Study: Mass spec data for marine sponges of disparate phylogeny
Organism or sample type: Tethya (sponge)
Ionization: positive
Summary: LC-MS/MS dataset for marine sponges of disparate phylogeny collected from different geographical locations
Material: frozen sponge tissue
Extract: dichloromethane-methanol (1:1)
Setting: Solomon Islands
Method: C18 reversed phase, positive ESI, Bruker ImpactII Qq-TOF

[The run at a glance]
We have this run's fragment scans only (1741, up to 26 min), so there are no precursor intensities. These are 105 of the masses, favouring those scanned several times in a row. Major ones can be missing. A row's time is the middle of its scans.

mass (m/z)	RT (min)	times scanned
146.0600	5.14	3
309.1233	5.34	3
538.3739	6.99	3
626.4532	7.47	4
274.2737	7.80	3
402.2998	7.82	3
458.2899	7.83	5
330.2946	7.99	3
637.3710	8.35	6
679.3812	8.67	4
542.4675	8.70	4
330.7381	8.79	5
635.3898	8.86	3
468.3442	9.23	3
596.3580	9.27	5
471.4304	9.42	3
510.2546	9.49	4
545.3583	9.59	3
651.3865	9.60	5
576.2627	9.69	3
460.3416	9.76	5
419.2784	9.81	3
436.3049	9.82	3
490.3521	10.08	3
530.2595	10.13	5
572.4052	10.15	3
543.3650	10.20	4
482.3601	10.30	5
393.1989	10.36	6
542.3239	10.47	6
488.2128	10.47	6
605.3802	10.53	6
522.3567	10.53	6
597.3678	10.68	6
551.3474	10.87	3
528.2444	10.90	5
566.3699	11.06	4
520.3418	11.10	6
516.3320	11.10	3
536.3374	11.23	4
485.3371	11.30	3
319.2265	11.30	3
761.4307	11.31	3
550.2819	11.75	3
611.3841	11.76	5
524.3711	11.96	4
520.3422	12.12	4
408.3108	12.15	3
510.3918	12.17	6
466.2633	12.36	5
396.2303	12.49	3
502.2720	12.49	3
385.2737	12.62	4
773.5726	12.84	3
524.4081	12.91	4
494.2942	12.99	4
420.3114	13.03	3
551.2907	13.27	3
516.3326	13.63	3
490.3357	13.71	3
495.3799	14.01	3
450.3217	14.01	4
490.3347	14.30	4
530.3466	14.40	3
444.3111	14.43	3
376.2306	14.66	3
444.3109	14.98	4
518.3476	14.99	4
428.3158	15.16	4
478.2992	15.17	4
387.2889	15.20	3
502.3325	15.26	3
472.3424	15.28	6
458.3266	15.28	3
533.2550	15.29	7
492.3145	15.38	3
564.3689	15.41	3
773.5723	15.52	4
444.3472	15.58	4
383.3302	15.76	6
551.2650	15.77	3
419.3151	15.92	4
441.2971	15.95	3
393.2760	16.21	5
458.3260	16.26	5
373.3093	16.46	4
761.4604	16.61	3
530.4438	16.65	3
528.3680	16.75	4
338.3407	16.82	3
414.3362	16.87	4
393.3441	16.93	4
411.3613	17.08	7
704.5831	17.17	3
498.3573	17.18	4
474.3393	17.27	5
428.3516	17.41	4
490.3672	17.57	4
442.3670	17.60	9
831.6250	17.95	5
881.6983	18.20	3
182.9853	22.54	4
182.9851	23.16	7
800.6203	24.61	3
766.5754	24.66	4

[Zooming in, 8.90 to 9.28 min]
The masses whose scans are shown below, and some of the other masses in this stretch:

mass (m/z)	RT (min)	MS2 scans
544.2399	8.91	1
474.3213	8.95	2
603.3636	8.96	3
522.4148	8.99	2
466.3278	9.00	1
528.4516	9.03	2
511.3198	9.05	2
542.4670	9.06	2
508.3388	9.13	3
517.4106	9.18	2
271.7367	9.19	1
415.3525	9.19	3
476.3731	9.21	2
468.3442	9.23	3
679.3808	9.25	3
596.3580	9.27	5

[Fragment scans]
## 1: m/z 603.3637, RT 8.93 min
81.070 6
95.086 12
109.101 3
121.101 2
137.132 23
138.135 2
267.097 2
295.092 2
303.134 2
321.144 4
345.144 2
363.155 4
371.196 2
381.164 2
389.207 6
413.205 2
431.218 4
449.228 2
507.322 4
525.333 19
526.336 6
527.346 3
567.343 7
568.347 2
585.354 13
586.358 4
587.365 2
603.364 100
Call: Neutral losses: H2O to 585.354, 2 H2O to 567.343. Tentative formulas, best first: C31H56O9P+, score 0.59; C33H51N2O8+, score 0.29; C36H52NaO6+, score 0.09. The first would be C31H55O9P as [M+H]+. If C31H56O9P+: fragment formulas: 585.354 C31H54O8P+, 567.343 C31H52O7P+, 527.346 C29H52O6P+, 525.333 C29H50O6P+, 507.322 C29H48O5P+, 449.228 C21H38O8P+, 431.218 C21H36O7P+, 413.205 C21H34O6P+, 389.207 C19H34O6P+, 381.164 C16H30O8P+, 371.196 C19H32O5P+, 363.155 C16H28O7P+, 345.144 C16H26O6P+, 321.144 C14H26O6P+, 303.134 C14H24O5P+, 295.092 C11H20O7P+, 267.097 C10H20O6P+, 109.101 C8H13+, 95.086 C7H11+, 81.070 C6H9+. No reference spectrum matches.

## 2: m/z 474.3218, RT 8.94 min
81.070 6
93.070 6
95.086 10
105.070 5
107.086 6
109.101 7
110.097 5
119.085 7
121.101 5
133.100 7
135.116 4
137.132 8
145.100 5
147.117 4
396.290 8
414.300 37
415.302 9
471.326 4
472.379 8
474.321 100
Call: Ion formula C28H44NO5+; adduct and structure open.
Fragment ions: 81.070 C6H9+; 93.070 C7H9+; 95.086 C7H11+; 105.070 C8H9+; 107.086 C8H11+; 109.101 C8H13+; 110.097 C7H12N+; 119.085 C9H11+; 133.100 C10H13+; 145.100 C11H13+; 147.117 C11H15+; 396.290 C26H38NO2+ loss of C2H6O3; 414.300 C26H40NO3+ loss of C2H4O2; 474.321 C28H44NO5+ precursor

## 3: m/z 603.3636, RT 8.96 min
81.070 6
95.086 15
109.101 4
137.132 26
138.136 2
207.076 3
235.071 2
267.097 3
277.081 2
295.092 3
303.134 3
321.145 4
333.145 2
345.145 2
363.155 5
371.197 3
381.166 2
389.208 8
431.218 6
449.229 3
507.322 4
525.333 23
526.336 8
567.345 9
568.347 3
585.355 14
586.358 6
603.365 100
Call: Neutral losses: H2O to 585.355, 2 H2O to 567.345. Fragments with one fitting formula: 109.101 C8H13+, 95.086 C7H11+, 81.070 C6H9+. Tentative formulas, best first: C33H51N2O8+, score 0.40; C29H57NaO9P+, score 0.21. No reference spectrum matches.

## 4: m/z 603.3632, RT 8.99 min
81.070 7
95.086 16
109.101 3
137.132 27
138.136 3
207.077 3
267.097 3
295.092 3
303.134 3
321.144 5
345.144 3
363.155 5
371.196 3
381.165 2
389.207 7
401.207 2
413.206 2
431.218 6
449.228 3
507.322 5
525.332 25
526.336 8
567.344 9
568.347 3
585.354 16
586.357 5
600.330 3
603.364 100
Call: Neutral losses: H2O to 585.354, 2 H2O to 567.344. Fragments with one fitting formula: 109.101 C8H13+, 95.086 C7H11+, 81.070 C6H9+. Tentative formulas, best first: C33H51N2O8+, score 0.36. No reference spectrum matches.

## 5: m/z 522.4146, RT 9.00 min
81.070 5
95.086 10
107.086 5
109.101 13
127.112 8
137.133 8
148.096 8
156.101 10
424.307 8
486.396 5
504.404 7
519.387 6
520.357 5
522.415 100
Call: Ion formula probably C31H56NO5+.
Fragment ions: 81.070 C6H9+; 95.086 C7H11+; 107.086 C8H11+; 109.101 C8H13+; 127.112 C8H15O+; 148.096 C6H14NO3+; 156.101 C8H14NO2+; 424.307 C24H42NO5+ loss of C7H14; 486.396 C31H52NO3+ loss of 2 H2O; 504.404 C31H54NO4+ loss of H2O; 522.415 C31H56NO5+ precursor

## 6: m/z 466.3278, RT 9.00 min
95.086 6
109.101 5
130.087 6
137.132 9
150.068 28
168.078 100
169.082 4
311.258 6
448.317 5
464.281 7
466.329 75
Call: C23H49NO6P+; most likely C23H48NO6P as [M+H]+. No structure assigned.
Possible structures for C23H48NO6P [M+H]+ (probability): Stellettacholine b, CC(C)CCCCCCCCCC(C)C(=O)OCC(O)COP(=O)([O-])CC[N+](C)(C)C (24%); CCCCCCCCCCCCCCC(=O)OCC(O)COP(=O)([O-])CC[N+](C)(C)C (in silico) (3%); none of these (73%)
Fragment ions: 95.086 C7H11+; 109.101 C8H13+; 130.087 C6H12NO2+; 168.078 C5H15NO3P+; 311.258 C19H35O3+; 448.317 C23H47NO5P+ loss of H2O; 466.329 C23H49NO6P+ precursor

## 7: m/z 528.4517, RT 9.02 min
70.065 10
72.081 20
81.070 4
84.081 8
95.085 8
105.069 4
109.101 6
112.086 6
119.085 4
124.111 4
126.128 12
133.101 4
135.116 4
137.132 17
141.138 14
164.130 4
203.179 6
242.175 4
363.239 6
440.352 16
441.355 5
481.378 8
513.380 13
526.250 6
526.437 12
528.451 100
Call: Fragments with one fitting formula: 141.138 C8H17N2+, 133.101 C10H13+, 126.128 C8H16N+, 119.085 C9H11+, 109.101 C8H13+, 105.069 C8H9+, 95.085 C7H11+, 84.081 C5H10N+, 81.070 C6H9+, 72.081 C4H10N+, 70.065 C4H8N+. Possible markers: 84.081 (lysine or pipecolate immonium), 70.065 (proline immonium). Tentative formulas, best first: C33H58N3O2+, score 0.16. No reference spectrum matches.

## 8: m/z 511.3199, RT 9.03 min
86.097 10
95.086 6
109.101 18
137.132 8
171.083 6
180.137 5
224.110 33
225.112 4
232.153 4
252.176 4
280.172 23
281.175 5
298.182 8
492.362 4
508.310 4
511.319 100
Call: Fragments with one fitting formula: 109.101 C8H13+, 95.086 C7H11+, 86.097 C5H12N+. Possible markers: 86.097 (leucine or isoleucine immonium). Tentative formulas, best first: C27H47N2O5S+, score 0.21. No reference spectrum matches.

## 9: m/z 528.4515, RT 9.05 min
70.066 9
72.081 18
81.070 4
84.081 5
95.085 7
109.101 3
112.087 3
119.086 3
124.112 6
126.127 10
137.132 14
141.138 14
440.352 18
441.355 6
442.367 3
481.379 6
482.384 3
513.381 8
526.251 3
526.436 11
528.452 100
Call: Fragments with one fitting formula: 141.138 C8H17N2+, 126.127 C8H16N+, 124.112 C8H14N+, 119.086 C9H11+, 109.101 C8H13+, 95.085 C7H11+, 84.081 C5H10N+, 81.070 C6H9+, 72.081 C4H10N+, 70.066 C4H8N+. Possible markers: 84.081 (lysine or pipecolate immonium), 70.066 (proline immonium). Tentative formulas, best first: C33H58N3O2+, score 0.26. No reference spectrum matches.

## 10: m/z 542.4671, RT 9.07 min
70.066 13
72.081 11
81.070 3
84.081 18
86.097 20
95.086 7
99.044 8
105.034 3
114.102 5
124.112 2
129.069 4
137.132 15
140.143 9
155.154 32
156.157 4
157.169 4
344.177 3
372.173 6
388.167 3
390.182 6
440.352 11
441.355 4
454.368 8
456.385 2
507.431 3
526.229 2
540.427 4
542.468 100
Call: Ion formula probably C34H60N3O2+.
Fragment ions: 70.066 C4H8N+; 72.081 C4H10N+; 81.070 C6H9+; 84.081 C5H10N+; 86.097 C5H12N+; 95.086 C7H11+; 99.044 C5H7O2+; 105.034 C7H5O+; 114.102 C5H12N3+; 124.112 C8H14N+; 129.069 C10H9+; 140.143 C9H18N+; 155.154 C9H19N2+; 157.169 C9H21N2+; 440.352 C29H46NO2+; 454.368 C30H48NO2+ loss of C4H12N2; 456.385 C30H50NO2+ loss of C4H10N2; 507.431 C34H55N2O+ loss of H2O + NH3; 542.468 C34H60N3O2+ precursor

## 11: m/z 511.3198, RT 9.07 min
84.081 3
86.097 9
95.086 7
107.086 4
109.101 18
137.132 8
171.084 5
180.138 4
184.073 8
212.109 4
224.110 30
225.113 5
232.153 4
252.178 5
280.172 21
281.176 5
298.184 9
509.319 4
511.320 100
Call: Fragments with one fitting formula: 109.101 C8H13+, 107.086 C8H11+, 95.086 C7H11+, 86.097 C5H12N+, 84.081 C5H10N+. Tentative formulas, best first: C27H47N2O5S+, score 0.33. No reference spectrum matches.

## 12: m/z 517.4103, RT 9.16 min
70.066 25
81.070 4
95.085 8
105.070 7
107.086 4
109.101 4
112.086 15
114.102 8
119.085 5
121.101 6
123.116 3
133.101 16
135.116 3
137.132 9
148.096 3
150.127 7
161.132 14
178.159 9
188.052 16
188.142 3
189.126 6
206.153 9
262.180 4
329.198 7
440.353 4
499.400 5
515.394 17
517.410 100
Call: Neutral losses: H2O to 499.400. Fragments with one fitting formula: 161.132 C12H17+, 148.096 C6H14NO3+, 133.101 C10H13+, 109.101 C8H13+, 107.086 C8H11+, 105.070 C8H9+, 95.085 C7H11+, 81.070 C6H9+, 70.066 C4H8N+. Possible markers: 70.066 (proline immonium). Tentative formulas, best first: C30H53N4O3+, score 0.09. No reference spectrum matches.

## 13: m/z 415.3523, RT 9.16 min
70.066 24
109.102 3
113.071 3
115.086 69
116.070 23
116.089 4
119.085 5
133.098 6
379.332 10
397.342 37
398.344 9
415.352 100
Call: C23H47N2O4+; most likely C23H46N2O4 as [M+H]+. No structure assigned. Likely class: Carboxylic acids and derivatives.
Fragment ions: 70.066 C4H8N+; 109.102 C8H13+; 113.071 C5H9N2O+; 115.086 C5H11N2O+; 116.070 C5H10NO2+; 119.085 C9H11+; 133.098 C5H13N2O2+; 379.332 C23H43N2O2+ loss of 2 H2O; 397.342 C23H45N2O3+ loss of H2O; 415.352 C23H47N2O4+ precursor

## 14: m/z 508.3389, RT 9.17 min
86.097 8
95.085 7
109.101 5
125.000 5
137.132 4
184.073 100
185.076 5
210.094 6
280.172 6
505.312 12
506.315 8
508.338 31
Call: Probably LPC 17:1, C25H50NO7P, as [M+H]+.
Fragment ions: 86.097 C5H12N+; 95.085 C7H11+; 109.101 C8H13+; 125.000 C2H6O4P+; 184.073 C5H15NO4P+; 508.338 C25H51NO7P+ precursor

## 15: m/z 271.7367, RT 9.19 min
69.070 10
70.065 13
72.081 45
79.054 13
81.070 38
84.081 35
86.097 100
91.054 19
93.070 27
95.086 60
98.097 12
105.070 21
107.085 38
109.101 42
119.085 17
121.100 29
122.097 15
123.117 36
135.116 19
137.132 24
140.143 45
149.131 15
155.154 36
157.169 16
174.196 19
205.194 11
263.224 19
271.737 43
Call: Fragments with one fitting formula: 70.065 C4H8N+, 69.070 C5H9+. No formula scored well. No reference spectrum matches.

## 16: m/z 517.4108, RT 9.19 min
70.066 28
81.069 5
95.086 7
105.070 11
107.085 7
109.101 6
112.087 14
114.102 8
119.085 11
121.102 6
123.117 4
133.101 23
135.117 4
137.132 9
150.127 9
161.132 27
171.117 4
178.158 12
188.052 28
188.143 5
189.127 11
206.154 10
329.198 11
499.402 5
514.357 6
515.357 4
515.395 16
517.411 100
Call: Neutral losses: H2O to 499.402. Fragments with one fitting formula: 171.117 C13H15+, 161.132 C12H17+, 150.127 C10H16N+, 133.101 C10H13+, 109.101 C8H13+, 107.085 C8H11+, 105.070 C8H9+, 95.086 C7H11+, 81.069 C6H9+, 70.066 C4H8N+. Possible markers: 70.066 (proline immonium). No formula scored well. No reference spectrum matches.

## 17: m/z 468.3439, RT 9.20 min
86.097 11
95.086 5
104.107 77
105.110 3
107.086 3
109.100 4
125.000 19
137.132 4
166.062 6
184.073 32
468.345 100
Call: Tentatively the lipid LPC O-15:0 (C23H50NO6P, [M+H]+). A better scan would help confirm this.
Fragment ions: 86.097 C5H12N+; 95.086 C7H11+; 104.107 C5H14NO+; 107.086 C8H11+; 109.100 C8H13+; 125.000 C2H6O4P+; 166.062 C5H13NO3P+; 184.073 C5H15NO4P+; 468.345 C23H51NO6P+ precursor

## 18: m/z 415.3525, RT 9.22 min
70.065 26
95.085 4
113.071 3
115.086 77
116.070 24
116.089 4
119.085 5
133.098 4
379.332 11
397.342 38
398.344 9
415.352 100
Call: C23H47N2O4+; most likely C23H46N2O4 as [M+H]+. No structure assigned. Likely class: Carboxylic acids and derivatives.
Possible structures for C23H46N2O4 [M+H]+ (probability): 3-hydroxyoctadecanoyl ornithine, CCCCCCCCCCCCCCCC(O)CC(=O)NC(CCCN)C(=O)O (19%); none of these (81%)
Fragment ions: 70.065 C4H8N+; 95.085 C7H11+; 113.071 C5H9N2O+; 115.086 C5H11N2O+; 116.070 C5H10NO2+; 119.085 C9H11+; 133.098 C5H13N2O2+; 379.332 C23H43N2O2+ loss of 2 H2O; 397.342 C23H45N2O3+ loss of H2O; 415.352 C23H47N2O4+ precursor

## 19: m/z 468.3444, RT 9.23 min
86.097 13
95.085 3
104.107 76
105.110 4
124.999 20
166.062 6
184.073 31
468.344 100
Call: Tentatively the lipid LPC O-15:0 (C23H50NO6P, [M+H]+).
Fragment ions: 86.097 C5H12N+; 95.085 C7H11+; 104.107 C5H14NO+; 124.999 C2H6O4P+; 166.062 C5H13NO3P+; 184.073 C5H15NO4P+; 468.344 C23H51NO6P+ precursor

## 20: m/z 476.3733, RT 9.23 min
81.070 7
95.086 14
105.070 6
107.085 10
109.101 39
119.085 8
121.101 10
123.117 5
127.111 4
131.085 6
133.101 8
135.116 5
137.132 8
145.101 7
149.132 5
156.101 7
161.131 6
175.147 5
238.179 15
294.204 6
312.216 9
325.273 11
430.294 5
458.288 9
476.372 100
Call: Ion formula C29H50NO4+; adduct and structure open.
Fragment ions: 81.070 C6H9+; 95.086 C7H11+; 105.070 C8H9+; 107.085 C8H11+; 109.101 C8H13+; 119.085 C9H11+; 127.111 C8H15O+; 131.085 C10H11+; 133.101 C10H13+; 145.101 C11H13+; 149.132 C11H17+; 156.101 C8H14NO2+; 161.131 C12H17+; 175.147 C13H19+; 238.179 C14H24NO2+; 294.204 C17H28NO3+; 312.216 C17H30NO4+; 325.273 C20H37O3+; 476.372 C29H50NO4+ precursor

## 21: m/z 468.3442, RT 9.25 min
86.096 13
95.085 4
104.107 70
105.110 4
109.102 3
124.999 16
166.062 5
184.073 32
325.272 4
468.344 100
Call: Probably LPC O-15:0, C23H50NO6P, as [M+H]+.
Fragment ions: 86.096 C5H12N+; 95.085 C7H11+; 104.107 C5H14NO+; 109.102 C8H13+; 124.999 C2H6O4P+; 166.062 C5H13NO3P+; 184.073 C5H15NO4P+; 325.272 C20H37O3+; 468.344 C23H51NO6P+ precursor

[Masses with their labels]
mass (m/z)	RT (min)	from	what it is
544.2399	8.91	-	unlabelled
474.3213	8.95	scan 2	C28H44NO5+
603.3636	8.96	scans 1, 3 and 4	unlabelled
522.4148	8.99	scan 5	tentatively C31H56NO5+
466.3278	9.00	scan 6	probably C23H48NO6P [M+H]+
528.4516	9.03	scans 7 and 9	unlabelled
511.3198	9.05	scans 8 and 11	unlabelled
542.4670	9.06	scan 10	tentatively C34H60N3O2+
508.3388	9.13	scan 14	likely LPC 17:1, C25H50NO7P [M+H]+
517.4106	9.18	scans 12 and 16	unlabelled
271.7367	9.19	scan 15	unlabelled
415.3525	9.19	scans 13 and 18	probably C23H46N2O4 [M+H]+
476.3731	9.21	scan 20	C29H50NO4+
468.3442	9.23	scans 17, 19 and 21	likely LPC O-15:0, C23H50NO6P [M+H]+
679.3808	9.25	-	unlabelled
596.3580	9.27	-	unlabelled